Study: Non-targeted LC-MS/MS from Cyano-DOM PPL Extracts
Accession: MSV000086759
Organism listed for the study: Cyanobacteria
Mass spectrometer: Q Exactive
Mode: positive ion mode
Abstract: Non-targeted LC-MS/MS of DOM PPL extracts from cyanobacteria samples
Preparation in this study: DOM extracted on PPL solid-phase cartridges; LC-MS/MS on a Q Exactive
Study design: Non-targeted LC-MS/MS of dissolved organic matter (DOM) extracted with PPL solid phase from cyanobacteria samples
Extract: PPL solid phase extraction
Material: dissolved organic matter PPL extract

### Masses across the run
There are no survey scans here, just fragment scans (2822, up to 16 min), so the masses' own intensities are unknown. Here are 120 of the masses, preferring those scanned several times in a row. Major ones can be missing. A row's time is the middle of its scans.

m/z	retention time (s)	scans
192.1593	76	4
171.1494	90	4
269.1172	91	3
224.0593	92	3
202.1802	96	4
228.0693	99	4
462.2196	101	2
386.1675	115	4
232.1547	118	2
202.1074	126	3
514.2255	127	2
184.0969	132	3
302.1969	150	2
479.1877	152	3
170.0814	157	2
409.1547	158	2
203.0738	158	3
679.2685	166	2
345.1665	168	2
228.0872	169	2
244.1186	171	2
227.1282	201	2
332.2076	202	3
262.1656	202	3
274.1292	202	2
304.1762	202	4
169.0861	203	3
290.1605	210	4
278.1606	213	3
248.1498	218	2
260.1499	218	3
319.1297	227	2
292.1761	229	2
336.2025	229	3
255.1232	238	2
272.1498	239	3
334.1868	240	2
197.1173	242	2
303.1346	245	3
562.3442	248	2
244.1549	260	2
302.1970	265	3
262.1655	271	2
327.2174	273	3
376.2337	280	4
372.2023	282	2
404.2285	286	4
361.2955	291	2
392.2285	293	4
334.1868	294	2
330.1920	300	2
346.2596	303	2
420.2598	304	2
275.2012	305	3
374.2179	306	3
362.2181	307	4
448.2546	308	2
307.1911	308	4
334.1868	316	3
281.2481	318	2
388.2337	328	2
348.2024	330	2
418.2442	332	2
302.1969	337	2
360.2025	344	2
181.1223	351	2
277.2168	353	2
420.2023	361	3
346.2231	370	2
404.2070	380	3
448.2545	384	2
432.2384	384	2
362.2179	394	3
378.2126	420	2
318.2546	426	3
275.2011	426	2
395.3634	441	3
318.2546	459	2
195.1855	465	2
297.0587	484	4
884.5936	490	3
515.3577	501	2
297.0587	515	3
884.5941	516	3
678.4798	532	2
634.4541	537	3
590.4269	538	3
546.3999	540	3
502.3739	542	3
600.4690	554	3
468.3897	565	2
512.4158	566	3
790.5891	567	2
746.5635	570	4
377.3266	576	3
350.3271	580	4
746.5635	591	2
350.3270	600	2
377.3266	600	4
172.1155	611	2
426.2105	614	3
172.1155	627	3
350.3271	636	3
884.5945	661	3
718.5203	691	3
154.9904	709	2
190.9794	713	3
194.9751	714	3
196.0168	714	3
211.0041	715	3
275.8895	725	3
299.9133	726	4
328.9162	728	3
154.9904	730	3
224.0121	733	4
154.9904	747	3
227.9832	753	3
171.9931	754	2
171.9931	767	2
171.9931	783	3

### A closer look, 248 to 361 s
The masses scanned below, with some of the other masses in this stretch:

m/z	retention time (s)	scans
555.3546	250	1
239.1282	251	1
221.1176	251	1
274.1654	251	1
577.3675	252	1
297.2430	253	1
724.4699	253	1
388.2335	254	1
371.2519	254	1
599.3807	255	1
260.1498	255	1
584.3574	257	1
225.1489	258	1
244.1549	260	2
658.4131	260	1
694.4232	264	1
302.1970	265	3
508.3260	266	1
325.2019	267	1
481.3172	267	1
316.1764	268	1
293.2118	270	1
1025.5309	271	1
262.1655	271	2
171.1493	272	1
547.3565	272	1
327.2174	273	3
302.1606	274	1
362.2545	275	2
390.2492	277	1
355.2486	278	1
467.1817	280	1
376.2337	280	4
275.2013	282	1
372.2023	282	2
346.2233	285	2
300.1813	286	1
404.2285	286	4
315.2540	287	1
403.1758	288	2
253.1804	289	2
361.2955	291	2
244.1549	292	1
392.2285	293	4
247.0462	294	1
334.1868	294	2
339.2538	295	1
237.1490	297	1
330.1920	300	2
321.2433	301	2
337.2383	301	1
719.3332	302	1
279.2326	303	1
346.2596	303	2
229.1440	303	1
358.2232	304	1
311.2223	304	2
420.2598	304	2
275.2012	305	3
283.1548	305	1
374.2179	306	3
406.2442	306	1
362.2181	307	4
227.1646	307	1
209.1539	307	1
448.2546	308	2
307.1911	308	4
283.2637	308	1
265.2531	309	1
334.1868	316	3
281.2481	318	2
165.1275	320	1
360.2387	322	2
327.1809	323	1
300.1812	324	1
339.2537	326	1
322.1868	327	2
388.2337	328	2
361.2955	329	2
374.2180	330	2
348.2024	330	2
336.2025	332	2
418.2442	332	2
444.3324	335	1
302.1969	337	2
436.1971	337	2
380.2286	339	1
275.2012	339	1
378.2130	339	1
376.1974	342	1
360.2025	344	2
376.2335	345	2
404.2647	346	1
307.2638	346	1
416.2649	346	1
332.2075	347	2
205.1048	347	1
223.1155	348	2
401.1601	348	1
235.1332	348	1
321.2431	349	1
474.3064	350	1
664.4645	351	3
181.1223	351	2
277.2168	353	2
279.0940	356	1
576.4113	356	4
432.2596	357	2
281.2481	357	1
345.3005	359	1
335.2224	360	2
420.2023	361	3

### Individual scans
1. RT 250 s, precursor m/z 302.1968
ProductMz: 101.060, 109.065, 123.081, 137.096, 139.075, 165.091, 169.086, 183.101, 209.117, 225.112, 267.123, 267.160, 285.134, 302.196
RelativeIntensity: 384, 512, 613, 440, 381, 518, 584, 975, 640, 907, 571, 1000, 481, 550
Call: The ion is C15H28NO5+.
Fragment ions: m/z 101.060 C5H9O2+ | m/z 109.065 C7H9O+ | m/z 123.081 C8H11O+ | m/z 137.096 C9H13O+ | m/z 139.075 C8H11O2+ | m/z 165.091 C10H13O2+ | m/z 169.086 C9H13O3+ | m/z 183.101 C10H15O3+ | m/z 209.117 C12H17O3+ | m/z 225.112 C12H17O4+ | m/z 267.160 C15H23O4+ loss of H2O + NH3 | m/z 302.196 precursor

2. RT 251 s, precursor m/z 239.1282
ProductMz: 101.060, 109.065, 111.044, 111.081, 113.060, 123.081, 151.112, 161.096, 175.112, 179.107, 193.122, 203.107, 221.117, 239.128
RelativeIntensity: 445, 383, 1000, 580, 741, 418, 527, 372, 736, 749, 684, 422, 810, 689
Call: The ion is C13H19O4+.
Fragment ions: m/z 101.060 C5H9O2+ | m/z 109.065 C7H9O+ | m/z 111.044 C6H7O2+ | m/z 111.081 C7H11O+ | m/z 113.060 C6H9O2+ | m/z 123.081 C8H11O+ | m/z 151.112 C10H15O+ loss of C3H4O3 | m/z 161.096 C11H13O+ loss of C2H6O3 | m/z 175.112 C12H15O+ loss of CH2O2 + H2O | m/z 179.107 C11H15O2+ loss of C2H4O2 | m/z 193.122 C12H17O2+ loss of CH2O2 | m/z 203.107 C13H15O2+ loss of 2 H2O | m/z 221.117 C13H17O3+ loss of H2O | m/z 239.128 precursor

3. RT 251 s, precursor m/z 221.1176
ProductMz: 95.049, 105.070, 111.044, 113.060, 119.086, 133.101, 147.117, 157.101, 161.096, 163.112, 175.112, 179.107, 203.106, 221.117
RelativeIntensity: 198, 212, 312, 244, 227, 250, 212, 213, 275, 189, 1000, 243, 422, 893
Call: The ion is C13H17O3+.
Fragment ions: m/z 95.049 C6H7O+ | m/z 105.070 C8H9+ | m/z 111.044 C6H7O2+ | m/z 113.060 C6H9O2+ | m/z 119.086 C9H11+ | m/z 133.101 C10H13+ loss of C3H4O3 | m/z 147.117 C11H15+ loss of C2H2O3 | m/z 157.101 C12H13+ loss of CH2O2 + H2O | m/z 161.096 C11H13O+ loss of C2H4O2 | m/z 163.112 C11H15O+ loss of C2H2O2 | m/z 175.112 C12H15O+ loss of CH2O2 | m/z 179.107 C11H15O2+ loss of C2H2O | m/z 203.106 C13H15O2+ loss of H2O | m/z 221.117 precursor

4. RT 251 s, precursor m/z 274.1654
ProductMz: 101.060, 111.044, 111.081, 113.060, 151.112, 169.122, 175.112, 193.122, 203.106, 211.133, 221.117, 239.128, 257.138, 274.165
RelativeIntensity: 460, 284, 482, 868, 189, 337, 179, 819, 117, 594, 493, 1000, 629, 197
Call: Ion C13H24NO5+, likely [M+NH4]+ of C13H20O5; structure open.
Structure candidates for C13H20O5 [M+NH4]+, most likely first: CC1CC(C)(C2OC(=O)C(C)C(O)C2C)OC1=O, p=37% | CC(=O)C1(C)CC2(O)CC(C)(C(C)=O)OC2(C)O1, p=8% | none of these, p=55%
Fragment ions: m/z 101.060 C5H9O2+ | m/z 111.044 C6H7O2+ | m/z 111.081 C7H11O+ | m/z 113.060 C6H9O2+ | m/z 151.112 C10H15O+ | m/z 169.122 C10H17O2+ | m/z 175.112 C12H15O+ | m/z 193.122 C12H17O2+ | m/z 203.106 C13H15O2+ | m/z 211.133 C12H19O3+ loss of CH5NO2 | m/z 221.117 C13H17O3+ loss of 2 H2O + NH3 | m/z 239.128 C13H19O4+ loss of H2O + NH3 | m/z 257.138 C13H21O5+ loss of NH3 | m/z 274.165 precursor

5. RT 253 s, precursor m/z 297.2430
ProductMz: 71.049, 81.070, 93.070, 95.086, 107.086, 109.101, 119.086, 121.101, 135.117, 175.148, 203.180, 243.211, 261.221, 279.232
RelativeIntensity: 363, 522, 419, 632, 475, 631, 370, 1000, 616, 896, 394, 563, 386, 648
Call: Ion C18H33O3+, likely [M+H]+ of C18H32O3; structure open.
Fragment ions: m/z 71.049 C4H7O+ | m/z 81.070 C6H9+ | m/z 93.070 C7H9+ | m/z 95.086 C7H11+ | m/z 107.086 C8H11+ | m/z 109.101 C8H13+ | m/z 119.086 C9H11+ | m/z 121.101 C9H13+ | m/z 135.117 C10H15+ | m/z 203.180 C15H23+ | m/z 243.211 C18H27+ loss of 3 H2O | m/z 261.221 C18H29O+ loss of 2 H2O | m/z 279.232 C18H31O2+ loss of H2O

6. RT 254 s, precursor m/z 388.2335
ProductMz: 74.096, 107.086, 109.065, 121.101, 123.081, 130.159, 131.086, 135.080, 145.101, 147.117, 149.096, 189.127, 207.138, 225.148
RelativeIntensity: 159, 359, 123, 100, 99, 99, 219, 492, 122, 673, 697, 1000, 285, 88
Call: Ion C19H34NO7+, likely [M+NH4]+ of C19H30O7; structure open.
Fragment ions: m/z 107.086 C8H11+ | m/z 109.065 C7H9O+ | m/z 121.101 C9H13+ | m/z 123.081 C8H11O+ | m/z 131.086 C10H11+ | m/z 135.080 C9H11O+ | m/z 145.101 C11H13+ | m/z 147.117 C11H15+ | m/z 149.096 C10H13O+ | m/z 189.127 C13H17O+ | m/z 207.138 C13H19O2+ | m/z 225.148 C13H21O3+

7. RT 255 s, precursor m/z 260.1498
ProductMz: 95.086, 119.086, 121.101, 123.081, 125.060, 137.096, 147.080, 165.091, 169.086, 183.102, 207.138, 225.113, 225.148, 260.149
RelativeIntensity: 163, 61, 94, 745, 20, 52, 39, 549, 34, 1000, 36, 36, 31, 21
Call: Ion C12H22NO5+, likely [M+NH4]+ of C12H18O5; structure open.
Fragment ions: m/z 95.086 C7H11+ | m/z 119.086 C9H11+ | m/z 121.101 C9H13+ | m/z 123.081 C8H11O+ | m/z 137.096 C9H13O+ | m/z 165.091 C10H13O2+ | m/z 183.102 C10H15O3+ loss of C2H7NO2 | m/z 260.149 precursor

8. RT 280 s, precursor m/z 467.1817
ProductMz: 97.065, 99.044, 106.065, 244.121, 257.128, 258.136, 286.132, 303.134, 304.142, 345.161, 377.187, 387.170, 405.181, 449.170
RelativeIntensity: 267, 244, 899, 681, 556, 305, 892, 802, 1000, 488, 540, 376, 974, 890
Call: Ion C25H27N2O7+, likely [M+H]+ of C25H26N2O7; structure open.
Fragment ions: m/z 97.065 C6H9O+ | m/z 99.044 C5H7O2+ | m/z 106.065 C7H8N+ | m/z 244.121 C14H16N2O2+• | m/z 257.128 C15H17N2O2+ | m/z 258.136 C15H18N2O2+• | m/z 286.132 C16H18N2O3+• | m/z 303.134 C16H19N2O4+ | m/z 304.142 C16H20N2O4+• | m/z 345.161 C22H21N2O2+ | m/z 377.187 C23H25N2O3+ loss of C2H2O4 | m/z 387.170 C24H23N2O3+ loss of CH4O4 | m/z 405.181 C24H25N2O4+ loss of CH2O3 | m/z 449.170 C25H25N2O6+ loss of H2O

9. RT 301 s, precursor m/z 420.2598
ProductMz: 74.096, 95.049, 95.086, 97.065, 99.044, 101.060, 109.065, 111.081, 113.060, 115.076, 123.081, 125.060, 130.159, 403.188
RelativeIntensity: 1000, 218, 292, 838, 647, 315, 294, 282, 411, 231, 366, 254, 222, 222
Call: The ion is C20H38NO8+.
Fragment ions: m/z 95.049 C6H7O+ | m/z 95.086 C7H11+ | m/z 97.065 C6H9O+ | m/z 99.044 C5H7O2+ | m/z 101.060 C5H9O2+ | m/z 109.065 C7H9O+ | m/z 111.081 C7H11O+ | m/z 113.060 C6H9O2+ | m/z 115.076 C6H11O2+ | m/z 123.081 C8H11O+ | m/z 125.060 C7H9O2+

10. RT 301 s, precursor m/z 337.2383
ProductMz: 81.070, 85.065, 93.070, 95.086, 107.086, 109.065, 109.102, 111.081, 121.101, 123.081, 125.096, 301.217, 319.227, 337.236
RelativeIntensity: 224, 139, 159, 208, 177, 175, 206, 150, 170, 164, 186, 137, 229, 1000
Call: The ion is C20H33O4+.
Fragment ions: m/z 81.070 C6H9+ | m/z 85.065 C5H9O+ | m/z 93.070 C7H9+ | m/z 95.086 C7H11+ | m/z 107.086 C8H11+ | m/z 109.065 C7H9O+ | m/z 109.102 C8H13+ | m/z 111.081 C7H11O+ | m/z 121.101 C9H13+ | m/z 123.081 C8H11O+ | m/z 125.096 C8H13O+ | m/z 301.217 C20H29O2+ loss of 2 H2O | m/z 319.227 C20H31O3+ loss of H2O | m/z 337.236 precursor

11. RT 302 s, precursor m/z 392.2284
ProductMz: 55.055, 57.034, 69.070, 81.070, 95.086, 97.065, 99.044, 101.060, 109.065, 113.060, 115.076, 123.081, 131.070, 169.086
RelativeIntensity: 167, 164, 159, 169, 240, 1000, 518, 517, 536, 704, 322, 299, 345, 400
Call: Ion C18H34NO8+, likely [M+NH4]+ of C18H30O8; structure open.
Structure candidates for C18H30O8 [M+NH4]+, most likely first: CC(OCC1CO1)C(OCC1CO1)C(OCC1CO1)C(C)OCC1CO1, p=7% | C(OCC(COCC1CO1)C(COCC1CO1)COCC1CO1)C1CO1, p=4% | none of these, p=89%
Fragment ions: m/z 55.055 C4H7+ | m/z 57.034 C3H5O+ | m/z 69.070 C5H9+ | m/z 81.070 C6H9+ | m/z 95.086 C7H11+ | m/z 97.065 C6H9O+ | m/z 99.044 C5H7O2+ | m/z 101.060 C5H9O2+ | m/z 109.065 C7H9O+ | m/z 113.060 C6H9O2+ | m/z 115.076 C6H11O2+ | m/z 123.081 C8H11O+ | m/z 131.070 C6H11O3+ | m/z 169.086 C9H13O3+

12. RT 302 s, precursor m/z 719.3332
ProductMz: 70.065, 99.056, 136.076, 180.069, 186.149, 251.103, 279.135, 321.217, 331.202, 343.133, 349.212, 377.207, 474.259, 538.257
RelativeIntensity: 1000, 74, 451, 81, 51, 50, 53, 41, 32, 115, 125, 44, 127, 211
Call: Ion C35H51N4O10S+, likely [M+H]+ of C35H50N4O10S; structure open.
Fragment ions: m/z 70.065 C4H8N+ | m/z 99.056 C4H7N2O+ | m/z 136.076 C8H10NO+ | m/z 180.069 C6H14NO3S+ | m/z 186.149 C10H20NO2+ | m/z 251.103 C12H15N2O4+ | m/z 279.135 C14H19N2O4+ | m/z 321.217 C18H29N2O3+ | m/z 349.212 C19H29N2O4+

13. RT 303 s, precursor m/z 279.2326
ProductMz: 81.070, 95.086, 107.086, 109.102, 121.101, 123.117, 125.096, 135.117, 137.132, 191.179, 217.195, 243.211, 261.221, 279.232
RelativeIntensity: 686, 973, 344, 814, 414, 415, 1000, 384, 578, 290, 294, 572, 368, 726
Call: The ion is C18H31O2+.
Structure candidates, most likely first: CC1(C)CCCC2(C)C1CCC(C)(O)C2C=C(CO)CO as [M+H-H2O]+, p=4% | CC(=O)C1CC2C(C)(CCC3C(C)(C)CCCC32C)O1 as [M+H]+, p=3% | CC(=O)C=CC1C(C)(O)CCC2C(C)(C)CCCC21C as [M+H]+, p=3% | none of these, p=90%
Fragment ions: m/z 81.070 C6H9+ | m/z 95.086 C7H11+ | m/z 107.086 C8H11+ | m/z 109.102 C8H13+ | m/z 121.101 C9H13+ | m/z 123.117 C9H15+ | m/z 125.096 C8H13O+ | m/z 135.117 C10H15+ | m/z 137.132 C10H17+ | m/z 191.179 C14H23+ loss of C4H8O2 | m/z 217.195 C16H25+ loss of C2H6O2 | m/z 243.211 C18H27+ loss of 2 H2O | m/z 261.221 C18H29O+ loss of H2O | m/z 279.232 precursor

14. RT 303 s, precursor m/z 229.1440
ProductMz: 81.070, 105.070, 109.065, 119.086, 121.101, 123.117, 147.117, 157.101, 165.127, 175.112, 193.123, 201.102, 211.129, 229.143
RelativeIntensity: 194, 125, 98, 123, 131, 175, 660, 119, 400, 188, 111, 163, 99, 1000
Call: Tentative: FA 12:2;O2 (C12H20O4, [M+H]+). Compound class: fatty acid.
Fragment ions: m/z 81.070 C6H9+ | m/z 105.070 C8H9+ | m/z 109.065 C7H9O+ | m/z 119.086 C9H11+ | m/z 121.101 C9H13+ | m/z 123.117 C9H15+ | m/z 147.117 C11H15+ | m/z 157.101 C12H13+ | m/z 165.127 C11H17O+ loss of CH2O2 + H2O | m/z 175.112 C12H15O+ loss of 3 H2O | m/z 193.123 C12H17O2+ loss of 2 H2O | m/z 229.143 precursor

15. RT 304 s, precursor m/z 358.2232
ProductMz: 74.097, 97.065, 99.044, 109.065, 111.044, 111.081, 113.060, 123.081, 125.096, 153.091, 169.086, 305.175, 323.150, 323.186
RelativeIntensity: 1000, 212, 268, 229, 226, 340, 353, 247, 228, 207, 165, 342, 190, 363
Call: The ion is C18H32NO6+.
Fragment ions: m/z 97.065 C6H9O+ | m/z 99.044 C5H7O2+ | m/z 109.065 C7H9O+ | m/z 111.044 C6H7O2+ | m/z 111.081 C7H11O+ | m/z 113.060 C6H9O2+ | m/z 123.081 C8H11O+ | m/z 125.096 C8H13O+ | m/z 153.091 C9H13O2+ | m/z 169.086 C9H13O3+ | m/z 305.175 C18H25O4+ loss of 2 H2O + NH3 | m/z 323.186 C18H27O5+ loss of H2O + NH3

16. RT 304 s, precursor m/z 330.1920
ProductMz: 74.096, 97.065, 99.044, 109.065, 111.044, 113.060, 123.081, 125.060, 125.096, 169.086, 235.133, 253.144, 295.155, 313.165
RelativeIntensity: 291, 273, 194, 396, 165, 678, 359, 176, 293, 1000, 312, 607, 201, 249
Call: The ion is C16H28NO6+.
Fragment ions: m/z 97.065 C6H9O+ | m/z 99.044 C5H7O2+ | m/z 109.065 C7H9O+ | m/z 111.044 C6H7O2+ | m/z 113.060 C6H9O2+ | m/z 123.081 C8H11O+ | m/z 125.060 C7H9O2+ | m/z 125.096 C8H13O+ | m/z 169.086 C9H13O3+ | m/z 235.133 C14H19O3+ | m/z 253.144 C14H21O4+ loss of C2H7NO2 | m/z 295.155 C16H23O5+ loss of H2O + NH3 | m/z 313.165 C16H25O6+ loss of NH3

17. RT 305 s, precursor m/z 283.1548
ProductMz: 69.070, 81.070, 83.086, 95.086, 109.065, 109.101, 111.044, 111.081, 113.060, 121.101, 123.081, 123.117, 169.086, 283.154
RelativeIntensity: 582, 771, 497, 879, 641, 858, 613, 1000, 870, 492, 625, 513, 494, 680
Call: The ion is C15H23O5+.
Fragment ions: m/z 69.070 C5H9+ | m/z 81.070 C6H9+ | m/z 83.086 C6H11+ | m/z 95.086 C7H11+ | m/z 109.065 C7H9O+ | m/z 109.101 C8H13+ | m/z 111.044 C6H7O2+ | m/z 111.081 C7H11O+ | m/z 113.060 C6H9O2+ | m/z 121.101 C9H13+ | m/z 123.081 C8H11O+ | m/z 123.117 C9H15+ | m/z 169.086 C9H13O3+ | m/z 283.154 precursor

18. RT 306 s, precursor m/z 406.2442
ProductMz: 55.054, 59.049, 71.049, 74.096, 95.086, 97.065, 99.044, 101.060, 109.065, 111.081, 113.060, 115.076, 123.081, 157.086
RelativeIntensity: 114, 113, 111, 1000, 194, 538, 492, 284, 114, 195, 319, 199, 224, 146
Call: The ion is C19H36NO8+.
Fragment ions: m/z 55.054 C4H7+ | m/z 59.049 C3H7O+ | m/z 71.049 C4H7O+ | m/z 95.086 C7H11+ | m/z 97.065 C6H9O+ | m/z 99.044 C5H7O2+ | m/z 101.060 C5H9O2+ | m/z 109.065 C7H9O+ | m/z 111.081 C7H11O+ | m/z 113.060 C6H9O2+ | m/z 115.076 C6H11O2+ | m/z 123.081 C8H11O+ | m/z 157.086 C8H13O3+

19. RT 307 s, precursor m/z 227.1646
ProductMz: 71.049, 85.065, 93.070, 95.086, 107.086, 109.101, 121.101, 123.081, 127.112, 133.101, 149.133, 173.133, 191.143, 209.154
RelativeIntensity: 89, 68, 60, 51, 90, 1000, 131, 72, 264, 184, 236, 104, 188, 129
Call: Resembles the [M+H]+ spectrum of 7-methylidene-10-oxo-4-propan-2-ylundec-5-enoic acid (C=C(C=CC(CCC(=O)O)C(C)C)CCC(C)=O, m/z 253.1798); the precursor differs by -C2H2. 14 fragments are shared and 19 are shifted. Likely C13H22O3, observed as [M+H]+. Treat the relationship as a lead only.
Fragment ions: m/z 71.049 C4H7O+ | m/z 85.065 C5H9O+ | m/z 93.070 C7H9+ | m/z 95.086 C7H11+ | m/z 107.086 C8H11+ | m/z 109.101 C8H13+ | m/z 121.101 C9H13+ | m/z 123.081 C8H11O+ | m/z 127.112 C8H15O+ | m/z 133.101 C10H13+ | m/z 149.133 C11H17+ loss of C2H6O3 | m/z 173.133 C13H17+ loss of 3 H2O | m/z 191.143 C13H19O+ loss of 2 H2O | m/z 209.154 C13H21O2+ loss of H2O

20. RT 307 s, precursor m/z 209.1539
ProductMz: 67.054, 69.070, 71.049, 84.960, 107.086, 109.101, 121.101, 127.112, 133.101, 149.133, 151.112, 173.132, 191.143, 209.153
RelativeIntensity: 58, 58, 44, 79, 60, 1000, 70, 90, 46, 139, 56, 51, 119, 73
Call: Comes out with scan 19, and the two masses fit one molecule, C13H22O3, as [M+H]+ there and [M+H-H2O]+ here. That would make the ion C13H21O2+.
Fragment ions: m/z 67.054 C5H7+ | m/z 69.070 C5H9+ | m/z 71.049 C4H7O+ | m/z 107.086 C8H11+ | m/z 109.101 C8H13+ | m/z 121.101 C9H13+ loss of C4H8O2 | m/z 127.112 C8H15O+ loss of C5H6O | m/z 133.101 C10H13+ loss of C3H8O2 | m/z 149.133 C11H17+ loss of C2H4O2 | m/z 151.112 C10H15O+ loss of C3H6O | m/z 173.132 C13H17+ loss of 2 H2O | m/z 191.143 C13H19O+ loss of H2O | m/z 209.153 precursor

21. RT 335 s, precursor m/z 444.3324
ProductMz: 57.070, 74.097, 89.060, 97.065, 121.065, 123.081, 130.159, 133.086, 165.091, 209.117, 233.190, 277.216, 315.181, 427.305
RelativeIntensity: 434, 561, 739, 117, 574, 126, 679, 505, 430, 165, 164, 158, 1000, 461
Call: The ion is C24H46NO6+.
Fragment ions: m/z 57.070 C4H9+ | m/z 97.065 C6H9O+ | m/z 121.065 C8H9O+ | m/z 123.081 C8H11O+ | m/z 165.091 C10H13O2+ | m/z 209.117 C12H17O3+ | m/z 233.190 C16H25O+ | m/z 315.181 C16H27O6+ | m/z 427.305 C24H43O6+ loss of NH3

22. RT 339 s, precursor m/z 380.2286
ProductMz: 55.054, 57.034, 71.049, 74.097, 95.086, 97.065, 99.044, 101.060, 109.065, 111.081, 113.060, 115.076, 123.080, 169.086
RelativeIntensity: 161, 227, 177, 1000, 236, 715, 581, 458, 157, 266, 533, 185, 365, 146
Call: The ion is C17H34NO8+.
Fragment ions: m/z 55.054 C4H7+ | m/z 57.034 C3H5O+ | m/z 71.049 C4H7O+ | m/z 95.086 C7H11+ | m/z 97.065 C6H9O+ | m/z 99.044 C5H7O2+ | m/z 101.060 C5H9O2+ | m/z 109.065 C7H9O+ | m/z 111.081 C7H11O+ | m/z 113.060 C6H9O2+ | m/z 115.076 C6H11O2+ | m/z 123.080 C8H11O+ | m/z 169.086 C9H13O3+

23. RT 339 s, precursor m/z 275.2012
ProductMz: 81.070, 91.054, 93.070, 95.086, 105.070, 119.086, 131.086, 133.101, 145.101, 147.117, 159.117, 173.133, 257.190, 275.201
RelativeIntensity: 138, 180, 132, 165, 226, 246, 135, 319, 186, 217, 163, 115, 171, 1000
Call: The ion is C18H27O2+. Likely class: Fatty Acyls.
Fragment ions: m/z 81.070 C6H9+ | m/z 91.054 C7H7+ | m/z 93.070 C7H9+ | m/z 95.086 C7H11+ | m/z 105.070 C8H9+ | m/z 119.086 C9H11+ | m/z 131.086 C10H11+ | m/z 133.101 C10H13+ | m/z 145.101 C11H13+ | m/z 147.117 C11H15+ | m/z 159.117 C12H15+ | m/z 173.133 C13H17+ | m/z 257.190 C18H25O+ loss of H2O | m/z 275.201 precursor

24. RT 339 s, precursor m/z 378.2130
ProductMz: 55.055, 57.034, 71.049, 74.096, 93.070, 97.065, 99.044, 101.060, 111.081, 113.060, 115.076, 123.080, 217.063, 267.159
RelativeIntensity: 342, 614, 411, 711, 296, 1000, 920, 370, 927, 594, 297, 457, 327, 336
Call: The ion is C17H32NO8+.
Fragment ions: m/z 55.055 C4H7+ | m/z 57.034 C3H5O+ | m/z 71.049 C4H7O+ | m/z 93.070 C7H9+ | m/z 97.065 C6H9O+ | m/z 99.044 C5H7O2+ | m/z 101.060 C5H9O2+ | m/z 111.081 C7H11O+ | m/z 113.060 C6H9O2+ | m/z 115.076 C6H11O2+ | m/z 123.080 C8H11O+ | m/z 267.159 C15H23O4+

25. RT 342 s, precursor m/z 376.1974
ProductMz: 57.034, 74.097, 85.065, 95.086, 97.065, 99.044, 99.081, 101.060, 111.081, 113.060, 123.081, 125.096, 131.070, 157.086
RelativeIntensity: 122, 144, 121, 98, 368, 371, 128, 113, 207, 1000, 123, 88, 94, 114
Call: The ion is C17H30NO8+.
Fragment ions: m/z 57.034 C3H5O+ | m/z 85.065 C5H9O+ | m/z 95.086 C7H11+ | m/z 97.065 C6H9O+ | m/z 99.044 C5H7O2+ | m/z 99.081 C6H11O+ | m/z 101.060 C5H9O2+ | m/z 111.081 C7H11O+ | m/z 113.060 C6H9O2+ | m/z 123.081 C8H11O+ | m/z 125.096 C8H13O+ | m/z 131.070 C6H11O3+ | m/z 157.086 C8H13O3+

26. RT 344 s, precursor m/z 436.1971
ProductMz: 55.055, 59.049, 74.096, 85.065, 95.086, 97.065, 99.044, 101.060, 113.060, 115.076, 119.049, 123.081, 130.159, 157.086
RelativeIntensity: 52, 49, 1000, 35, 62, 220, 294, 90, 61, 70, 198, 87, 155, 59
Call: The ion is C22H30NO8+.
Fragment ions: m/z 55.055 C4H7+ | m/z 59.049 C3H7O+ | m/z 95.086 C7H11+ | m/z 97.065 C6H9O+ | m/z 99.044 C5H7O2+ | m/z 101.060 C5H9O2+ | m/z 113.060 C6H9O2+ | m/z 115.076 C6H11O2+ | m/z 119.049 C8H7O+ | m/z 123.081 C8H11O+ | m/z 157.086 C8H13O3+

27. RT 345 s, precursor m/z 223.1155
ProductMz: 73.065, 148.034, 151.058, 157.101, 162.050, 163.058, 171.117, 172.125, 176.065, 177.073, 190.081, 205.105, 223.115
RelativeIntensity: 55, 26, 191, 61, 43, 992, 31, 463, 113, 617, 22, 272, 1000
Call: The ion is C13H19OS+. Likely class: Thiophenols.
Fragment ions: m/z 73.065 C4H9O+ | m/z 151.058 C9H11S+ loss of C4H8O | m/z 157.101 C12H13+ | m/z 163.058 C10H11S+ loss of C3H8O | m/z 172.125 C13H16+• | m/z 176.065 C11H12S+• | m/z 177.073 C11H13S+ loss of C2H6O | m/z 205.105 C13H17S+ loss of H2O | m/z 223.115 precursor

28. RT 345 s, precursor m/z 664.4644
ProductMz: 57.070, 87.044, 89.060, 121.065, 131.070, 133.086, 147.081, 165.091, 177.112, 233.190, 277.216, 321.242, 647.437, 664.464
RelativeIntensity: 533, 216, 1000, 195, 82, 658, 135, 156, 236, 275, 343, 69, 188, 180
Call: The ion is C34H66NO11+. Likely class: Benzene and substituted derivatives.
Fragment ions: m/z 57.070 C4H9+ | m/z 87.044 C4H7O2+ | m/z 89.060 C4H9O2+ | m/z 121.065 C8H9O+ | m/z 131.070 C6H11O3+ | m/z 133.086 C6H13O3+ | m/z 147.081 C10H11O+ | m/z 165.091 C10H13O2+ | m/z 177.112 C8H17O4+ | m/z 233.190 C16H25O+ | m/z 277.216 C18H29O2+ | m/z 321.242 C20H33O3+ | m/z 647.437 C34H63O11+ loss of NH3 | m/z 664.464 precursor

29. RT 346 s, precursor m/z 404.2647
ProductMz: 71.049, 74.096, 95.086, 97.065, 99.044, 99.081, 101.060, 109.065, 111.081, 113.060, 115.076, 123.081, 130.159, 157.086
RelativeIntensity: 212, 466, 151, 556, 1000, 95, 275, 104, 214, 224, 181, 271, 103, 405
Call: The ion is C20H38NO7+.
Fragment ions: m/z 71.049 C4H7O+ | m/z 95.086 C7H11+ | m/z 97.065 C6H9O+ | m/z 99.044 C5H7O2+ | m/z 99.081 C6H11O+ | m/z 101.060 C5H9O2+ | m/z 109.065 C7H9O+ | m/z 111.081 C7H11O+ | m/z 113.060 C6H9O2+ | m/z 115.076 C6H11O2+ | m/z 123.081 C8H11O+ | m/z 157.086 C8H13O3+

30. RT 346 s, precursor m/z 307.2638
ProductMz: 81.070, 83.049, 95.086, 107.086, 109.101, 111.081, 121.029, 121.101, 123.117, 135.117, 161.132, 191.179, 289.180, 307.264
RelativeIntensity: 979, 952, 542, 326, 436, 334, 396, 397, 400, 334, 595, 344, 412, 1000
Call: Ion C20H35O2+, likely [M+H]+ of C20H34O2; structure open.
Fragment ions: m/z 81.070 C6H9+ | m/z 83.049 C5H7O+ | m/z 95.086 C7H11+ | m/z 107.086 C8H11+ | m/z 109.101 C8H13+ | m/z 111.081 C7H11O+ | m/z 121.101 C9H13+ | m/z 123.117 C9H15+ | m/z 135.117 C10H15+ | m/z 161.132 C12H17+ | m/z 191.179 C14H23+ | m/z 307.264 precursor

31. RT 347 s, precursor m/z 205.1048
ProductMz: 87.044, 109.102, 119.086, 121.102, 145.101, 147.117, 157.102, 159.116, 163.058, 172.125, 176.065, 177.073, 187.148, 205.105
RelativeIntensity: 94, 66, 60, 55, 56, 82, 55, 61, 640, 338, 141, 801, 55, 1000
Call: The ion is C13H17S+.
Fragment ions: m/z 109.102 C8H13+ loss of C5H4S | m/z 119.086 C9H11+ loss of C4H6S | m/z 121.102 C9H13+ loss of C4H4S | m/z 145.101 C11H13+ loss of C2H4S | m/z 147.117 C11H15+ loss of C2H2S | m/z 157.102 C12H13+ loss of CH4S | m/z 159.116 C12H15+ loss of CH2S | m/z 163.058 C10H11S+ loss of C3H6 | m/z 172.125 C13H16+• | m/z 176.065 C11H12S+• | m/z 177.073 C11H13S+ loss of C2H4 | m/z 205.105 precursor

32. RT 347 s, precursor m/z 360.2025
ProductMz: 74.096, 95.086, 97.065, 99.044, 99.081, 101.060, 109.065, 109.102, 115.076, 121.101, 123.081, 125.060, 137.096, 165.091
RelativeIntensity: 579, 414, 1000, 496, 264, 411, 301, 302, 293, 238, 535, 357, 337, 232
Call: The ion is C17H30NO7+.
Fragment ions: m/z 95.086 C7H11+ | m/z 97.065 C6H9O+ | m/z 99.044 C5H7O2+ | m/z 99.081 C6H11O+ | m/z 101.060 C5H9O2+ | m/z 109.065 C7H9O+ | m/z 109.102 C8H13+ | m/z 115.076 C6H11O2+ | m/z 121.101 C9H13+ | m/z 123.081 C8H11O+ | m/z 125.060 C7H9O2+ | m/z 137.096 C9H13O+ | m/z 165.091 C10H13O2+

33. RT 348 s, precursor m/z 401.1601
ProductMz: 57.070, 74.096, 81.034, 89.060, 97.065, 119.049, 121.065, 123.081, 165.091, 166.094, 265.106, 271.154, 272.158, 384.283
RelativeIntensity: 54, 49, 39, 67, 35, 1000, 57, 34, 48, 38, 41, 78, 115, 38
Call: Ion C22H25O7+, likely [M+H]+ of C22H24O7; structure open.
Fragment ions: m/z 57.070 C4H9+ | m/z 89.060 C4H9O2+ | m/z 119.049 C8H7O+ | m/z 121.065 C8H9O+ | m/z 165.091 C10H13O2+ | m/z 265.106 C14H17O5+ | m/z 272.158 C21H20+•

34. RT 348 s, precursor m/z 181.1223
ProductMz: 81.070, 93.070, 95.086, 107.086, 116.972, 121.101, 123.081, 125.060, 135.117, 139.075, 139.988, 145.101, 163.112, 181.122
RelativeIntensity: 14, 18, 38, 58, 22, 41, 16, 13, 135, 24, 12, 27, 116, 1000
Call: Putatively Dihydroactinidiolide (C11H16O2, [M+H]+): CC1(C)CCCC2(C)OC(=O)C=C12.
Fragment ions: m/z 81.070 C6H9+ | m/z 93.070 C7H9+ loss of C4H8O2 | m/z 95.086 C7H11+ loss of C4H6O2 | m/z 107.086 C8H11+ loss of C3H6O2 | m/z 121.101 C9H13+ loss of C2H4O2 | m/z 123.081 C8H11O+ loss of C3H6O | m/z 125.060 C7H9O2+ loss of C4H8 | m/z 135.117 C10H15+ loss of CH2O2 | m/z 139.075 C8H11O2+ loss of C3H6 | m/z 145.101 C11H13+ loss of 2 H2O | m/z 163.112 C11H15O+ loss of H2O | m/z 181.122 precursor

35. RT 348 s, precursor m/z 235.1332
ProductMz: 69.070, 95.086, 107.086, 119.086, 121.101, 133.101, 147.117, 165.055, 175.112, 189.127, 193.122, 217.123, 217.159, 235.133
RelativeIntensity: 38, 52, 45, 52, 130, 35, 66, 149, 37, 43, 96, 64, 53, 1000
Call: The ion is C14H19O3+.
Fragment ions: m/z 69.070 C5H9+ | m/z 95.086 C7H11+ | m/z 107.086 C8H11+ | m/z 119.086 C9H11+ | m/z 121.101 C9H13+ | m/z 133.101 C10H13+ | m/z 147.117 C11H15+ loss of C3H4O3 | m/z 165.055 C9H9O3+ loss of C5H10 | m/z 175.112 C12H15O+ loss of C2H4O2 | m/z 189.127 C13H17O+ loss of CH2O2 | m/z 193.122 C12H17O2+ loss of C2H2O | m/z 217.123 C14H17O2+ loss of H2O | m/z 235.133 precursor

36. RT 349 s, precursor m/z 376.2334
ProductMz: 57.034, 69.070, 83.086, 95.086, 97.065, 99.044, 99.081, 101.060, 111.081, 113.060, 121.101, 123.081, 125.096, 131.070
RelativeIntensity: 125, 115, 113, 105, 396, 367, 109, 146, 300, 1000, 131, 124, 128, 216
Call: Ion C18H34NO7+, likely [M+NH4]+ of C18H30O7; structure open.
Fragment ions: m/z 57.034 C3H5O+ | m/z 69.070 C5H9+ | m/z 83.086 C6H11+ | m/z 95.086 C7H11+ | m/z 97.065 C6H9O+ | m/z 99.044 C5H7O2+ | m/z 99.081 C6H11O+ | m/z 101.060 C5H9O2+ | m/z 111.081 C7H11O+ | m/z 113.060 C6H9O2+ | m/z 121.101 C9H13+ | m/z 123.081 C8H11O+ | m/z 125.096 C8H13O+ | m/z 131.070 C6H11O3+

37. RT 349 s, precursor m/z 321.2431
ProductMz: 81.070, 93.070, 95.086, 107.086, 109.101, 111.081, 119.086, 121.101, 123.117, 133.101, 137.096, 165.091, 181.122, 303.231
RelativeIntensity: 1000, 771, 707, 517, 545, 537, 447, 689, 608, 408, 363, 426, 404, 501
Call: The ion is C20H33O3+.
Fragment ions: m/z 81.070 C6H9+ | m/z 93.070 C7H9+ | m/z 95.086 C7H11+ | m/z 107.086 C8H11+ | m/z 109.101 C8H13+ | m/z 111.081 C7H11O+ | m/z 119.086 C9H11+ | m/z 121.101 C9H13+ | m/z 123.117 C9H15+ | m/z 133.101 C10H13+ | m/z 137.096 C9H13O+ | m/z 165.091 C10H13O2+ | m/z 181.122 C11H17O2+ | m/z 303.231 C20H31O2+ loss of H2O

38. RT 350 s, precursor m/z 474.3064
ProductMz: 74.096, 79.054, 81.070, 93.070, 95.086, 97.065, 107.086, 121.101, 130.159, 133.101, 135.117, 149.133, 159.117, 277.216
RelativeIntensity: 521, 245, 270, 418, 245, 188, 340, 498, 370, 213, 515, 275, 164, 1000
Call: The ion is C24H44NO8+.
Fragment ions: m/z 79.054 C6H7+ | m/z 81.070 C6H9+ | m/z 93.070 C7H9+ | m/z 95.086 C7H11+ | m/z 97.065 C6H9O+ | m/z 107.086 C8H11+ | m/z 121.101 C9H13+ | m/z 133.101 C10H13+ | m/z 135.117 C10H15+ | m/z 149.133 C11H17+ | m/z 159.117 C12H15+ | m/z 277.216 C18H29O2+

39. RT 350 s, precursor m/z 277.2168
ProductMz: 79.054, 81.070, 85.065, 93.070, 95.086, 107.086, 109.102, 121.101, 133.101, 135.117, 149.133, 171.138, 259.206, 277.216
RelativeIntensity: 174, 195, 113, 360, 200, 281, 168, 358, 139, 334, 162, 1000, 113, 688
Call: The ion is C18H29O2+. May be an in-source fragment.
Fragment ions: m/z 79.054 C6H7+ | m/z 81.070 C6H9+ | m/z 85.065 C5H9O+ | m/z 93.070 C7H9+ | m/z 95.086 C7H11+ | m/z 107.086 C8H11+ | m/z 109.102 C8H13+ | m/z 121.101 C9H13+ | m/z 133.101 C10H13+ | m/z 135.117 C10H15+ | m/z 149.133 C11H17+ | m/z 171.138 C10H19O2+ | m/z 259.206 C18H27O+ loss of H2O | m/z 277.216 precursor

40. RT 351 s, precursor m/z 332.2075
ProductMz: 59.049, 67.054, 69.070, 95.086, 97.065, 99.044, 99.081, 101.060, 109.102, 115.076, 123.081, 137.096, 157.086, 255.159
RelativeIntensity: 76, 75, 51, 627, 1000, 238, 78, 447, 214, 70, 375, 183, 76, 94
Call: The ion is C16H30NO6+.
Fragment ions: m/z 59.049 C3H7O+ | m/z 67.054 C5H7+ | m/z 69.070 C5H9+ | m/z 95.086 C7H11+ | m/z 97.065 C6H9O+ | m/z 99.044 C5H7O2+ | m/z 99.081 C6H11O+ | m/z 101.060 C5H9O2+ | m/z 109.102 C8H13+ | m/z 115.076 C6H11O2+ | m/z 123.081 C8H11O+ | m/z 137.096 C9H13O+ | m/z 157.086 C8H13O3+ | m/z 255.159 C14H23O4+ loss of C2H7NO2

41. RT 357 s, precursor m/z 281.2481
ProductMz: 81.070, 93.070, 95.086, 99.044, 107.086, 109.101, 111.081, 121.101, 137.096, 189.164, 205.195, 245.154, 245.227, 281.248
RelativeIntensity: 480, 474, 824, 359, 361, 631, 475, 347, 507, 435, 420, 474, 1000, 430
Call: Ion C18H33O2+, likely [M+H]+ of C18H32O2; structure open.
Fragment ions: m/z 81.070 C6H9+ | m/z 93.070 C7H9+ | m/z 95.086 C7H11+ | m/z 99.044 C5H7O2+ | m/z 107.086 C8H11+ | m/z 109.101 C8H13+ | m/z 111.081 C7H11O+ | m/z 121.101 C9H13+ | m/z 137.096 C9H13O+ | m/z 205.195 C15H25+ loss of C3H8O2 | m/z 245.227 C18H29+ loss of 2 H2O | m/z 281.248 precursor

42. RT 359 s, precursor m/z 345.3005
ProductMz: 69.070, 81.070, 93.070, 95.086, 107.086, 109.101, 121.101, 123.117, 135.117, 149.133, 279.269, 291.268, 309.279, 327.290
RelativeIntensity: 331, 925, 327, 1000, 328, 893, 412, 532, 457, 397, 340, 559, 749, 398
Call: Ion C20H41O4+, likely [M+H]+ of C20H40O4; structure open.
Fragment ions: m/z 69.070 C5H9+ | m/z 81.070 C6H9+ | m/z 93.070 C7H9+ | m/z 95.086 C7H11+ | m/z 107.086 C8H11+ | m/z 109.101 C8H13+ | m/z 121.101 C9H13+ | m/z 123.117 C9H15+ | m/z 135.117 C10H15+ | m/z 149.133 C11H17+ | m/z 279.269 C19H35O+ | m/z 291.268 C20H35O+ loss of 3 H2O | m/z 309.279 C20H37O2+ loss of 2 H2O | m/z 327.290 C20H39O3+ loss of H2O

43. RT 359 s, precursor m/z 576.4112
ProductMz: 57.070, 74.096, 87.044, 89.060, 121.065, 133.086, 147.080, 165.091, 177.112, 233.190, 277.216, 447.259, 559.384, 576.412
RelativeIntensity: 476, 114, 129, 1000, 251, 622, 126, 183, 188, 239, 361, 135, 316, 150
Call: The ion is C30H58NO9+.
Fragment ions: m/z 57.070 C4H9+ | m/z 87.044 C4H7O2+ | m/z 89.060 C4H9O2+ | m/z 121.065 C8H9O+ | m/z 133.086 C6H13O3+ | m/z 147.080 C10H11O+ | m/z 165.091 C10H13O2+ | m/z 177.112 C8H17O4+ | m/z 233.190 C16H25O+ | m/z 277.216 C18H29O2+ | m/z 447.259 C22H39O9+ | m/z 559.384 C30H55O9+ loss of NH3 | m/z 576.412 precursor

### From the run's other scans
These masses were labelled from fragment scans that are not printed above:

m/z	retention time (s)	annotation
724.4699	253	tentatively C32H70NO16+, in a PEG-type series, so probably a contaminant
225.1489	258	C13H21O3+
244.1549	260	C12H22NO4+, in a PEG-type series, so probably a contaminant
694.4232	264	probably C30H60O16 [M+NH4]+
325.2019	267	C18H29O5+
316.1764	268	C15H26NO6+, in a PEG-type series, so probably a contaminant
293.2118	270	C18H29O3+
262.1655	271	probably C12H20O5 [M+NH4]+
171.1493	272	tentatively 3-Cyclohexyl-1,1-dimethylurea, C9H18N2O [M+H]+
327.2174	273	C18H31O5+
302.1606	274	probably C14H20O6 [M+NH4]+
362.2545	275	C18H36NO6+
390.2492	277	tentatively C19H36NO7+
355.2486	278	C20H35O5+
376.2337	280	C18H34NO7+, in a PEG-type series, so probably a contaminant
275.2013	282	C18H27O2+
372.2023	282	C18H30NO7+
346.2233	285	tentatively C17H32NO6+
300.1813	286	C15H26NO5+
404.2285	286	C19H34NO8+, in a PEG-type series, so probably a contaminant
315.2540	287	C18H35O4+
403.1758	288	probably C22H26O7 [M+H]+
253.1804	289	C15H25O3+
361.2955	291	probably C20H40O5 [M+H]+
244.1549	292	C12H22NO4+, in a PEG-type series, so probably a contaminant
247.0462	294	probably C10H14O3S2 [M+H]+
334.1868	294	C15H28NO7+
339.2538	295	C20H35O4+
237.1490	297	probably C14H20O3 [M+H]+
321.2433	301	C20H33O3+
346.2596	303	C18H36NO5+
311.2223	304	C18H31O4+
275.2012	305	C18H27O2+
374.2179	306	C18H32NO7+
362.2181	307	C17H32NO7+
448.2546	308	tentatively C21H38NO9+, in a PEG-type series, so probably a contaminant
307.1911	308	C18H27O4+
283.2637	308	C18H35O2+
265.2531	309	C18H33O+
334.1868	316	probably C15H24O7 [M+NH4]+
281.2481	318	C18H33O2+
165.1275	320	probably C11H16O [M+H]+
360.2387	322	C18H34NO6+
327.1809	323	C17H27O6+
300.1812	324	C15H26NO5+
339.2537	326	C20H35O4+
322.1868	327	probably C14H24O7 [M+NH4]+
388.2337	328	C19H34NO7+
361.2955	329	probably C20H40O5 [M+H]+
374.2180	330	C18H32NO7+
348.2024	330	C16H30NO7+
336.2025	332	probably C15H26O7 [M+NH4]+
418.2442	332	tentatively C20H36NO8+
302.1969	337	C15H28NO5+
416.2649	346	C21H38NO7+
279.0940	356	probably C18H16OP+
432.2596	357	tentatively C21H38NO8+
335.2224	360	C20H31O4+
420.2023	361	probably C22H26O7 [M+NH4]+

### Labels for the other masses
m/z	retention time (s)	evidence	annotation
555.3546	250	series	probably a PEG-type polymer or detergent, one of a series with steps of C2H4O
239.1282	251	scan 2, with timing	probably [M+H-H2O]+ of the molecule that gives 274.1654 (C13H20O5)
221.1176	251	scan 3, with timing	probably [M+H-2H2O]+ of the molecule that gives 274.1654 (C13H20O5)
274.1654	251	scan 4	probably C13H20O5 [M+NH4]+
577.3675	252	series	probably a PEG-type polymer or detergent, one of a series with steps of C2H4O
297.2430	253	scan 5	probably C18H32O3 [M+H]+
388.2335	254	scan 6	probably C19H30O7 [M+NH4]+
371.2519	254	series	probably a PEG-type polymer or detergent, one of a series with steps of C2H4O
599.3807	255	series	probably a PEG-type polymer or detergent, one of a series with steps of C2H4O
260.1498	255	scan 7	probably C12H18O5 [M+NH4]+
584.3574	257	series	probably a PEG-type polymer or detergent, one of a series with steps of C2H4O
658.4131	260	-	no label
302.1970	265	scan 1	C15H28NO5+
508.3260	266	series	probably a PEG-type polymer or detergent, one of a series with steps of C2H4O
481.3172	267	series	probably a PEG-type polymer or detergent, one of a series with steps of C2H4O
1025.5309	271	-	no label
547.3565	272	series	probably a PEG-type polymer or detergent, one of a series with steps of C2H4O
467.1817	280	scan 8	probably C25H26N2O7 [M+H]+
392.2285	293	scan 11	probably C18H30O8 [M+NH4]+
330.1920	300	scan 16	C16H28NO6+
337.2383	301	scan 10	C20H33O4+
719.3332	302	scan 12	probably C35H50N4O10S [M+H]+
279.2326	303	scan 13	C18H31O2+
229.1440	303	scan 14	tentatively FA 12:2;O2 or an isomer, C12H20O4 [M+H]+
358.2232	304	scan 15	C18H32NO6+
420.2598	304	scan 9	C20H38NO8+, in a PEG-type series, so probably a contaminant
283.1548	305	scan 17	C15H23O5+
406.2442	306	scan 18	C19H36NO8+
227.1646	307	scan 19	probably C13H22O3 [M+H]+
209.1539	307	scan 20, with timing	probably [M+H-H2O]+ of the molecule that gives 227.1646 (C13H22O3)
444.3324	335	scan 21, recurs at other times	C24H46NO6+ (perhaps background, or a peak's tail)
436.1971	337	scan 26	C22H30NO8+
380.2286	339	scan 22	C17H34NO8+
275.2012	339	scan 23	C18H27O2+
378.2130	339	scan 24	C17H32NO8+
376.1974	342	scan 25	C17H30NO8+
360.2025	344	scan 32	C17H30NO7+
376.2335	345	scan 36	probably C18H30O7 [M+NH4]+
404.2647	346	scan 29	C20H38NO7+
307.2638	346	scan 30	probably C20H34O2 [M+H]+
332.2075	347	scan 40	C16H30NO6+
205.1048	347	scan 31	C13H17S+
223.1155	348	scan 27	C13H19OS+
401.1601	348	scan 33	probably C22H24O7 [M+H]+
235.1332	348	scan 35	C14H19O3+
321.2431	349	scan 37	C20H33O3+
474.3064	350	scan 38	C24H44NO8+
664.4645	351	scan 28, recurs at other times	C34H66NO11+ (perhaps background, or a peak's tail)
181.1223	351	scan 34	putatively Dihydroactinidiolide, C11H16O2 [M+H]+
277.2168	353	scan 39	C18H29O2+
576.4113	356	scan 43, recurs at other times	C30H58NO9+ (perhaps background, or a peak's tail)
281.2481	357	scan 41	probably C18H32O2 [M+H]+
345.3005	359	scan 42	probably C20H40O4 [M+H]+

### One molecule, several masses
- At 251 s, 3 masses probably come from one molecule, C13H20O5: 274.1654 [M+NH4]+, 239.1282 [M+H-H2O]+ and 221.1176 [M+H-2H2O]+.
- At 307 s, 2 masses probably come from one molecule, C13H22O3: 227.1646 [M+H]+ and 209.1539 [M+H-H2O]+.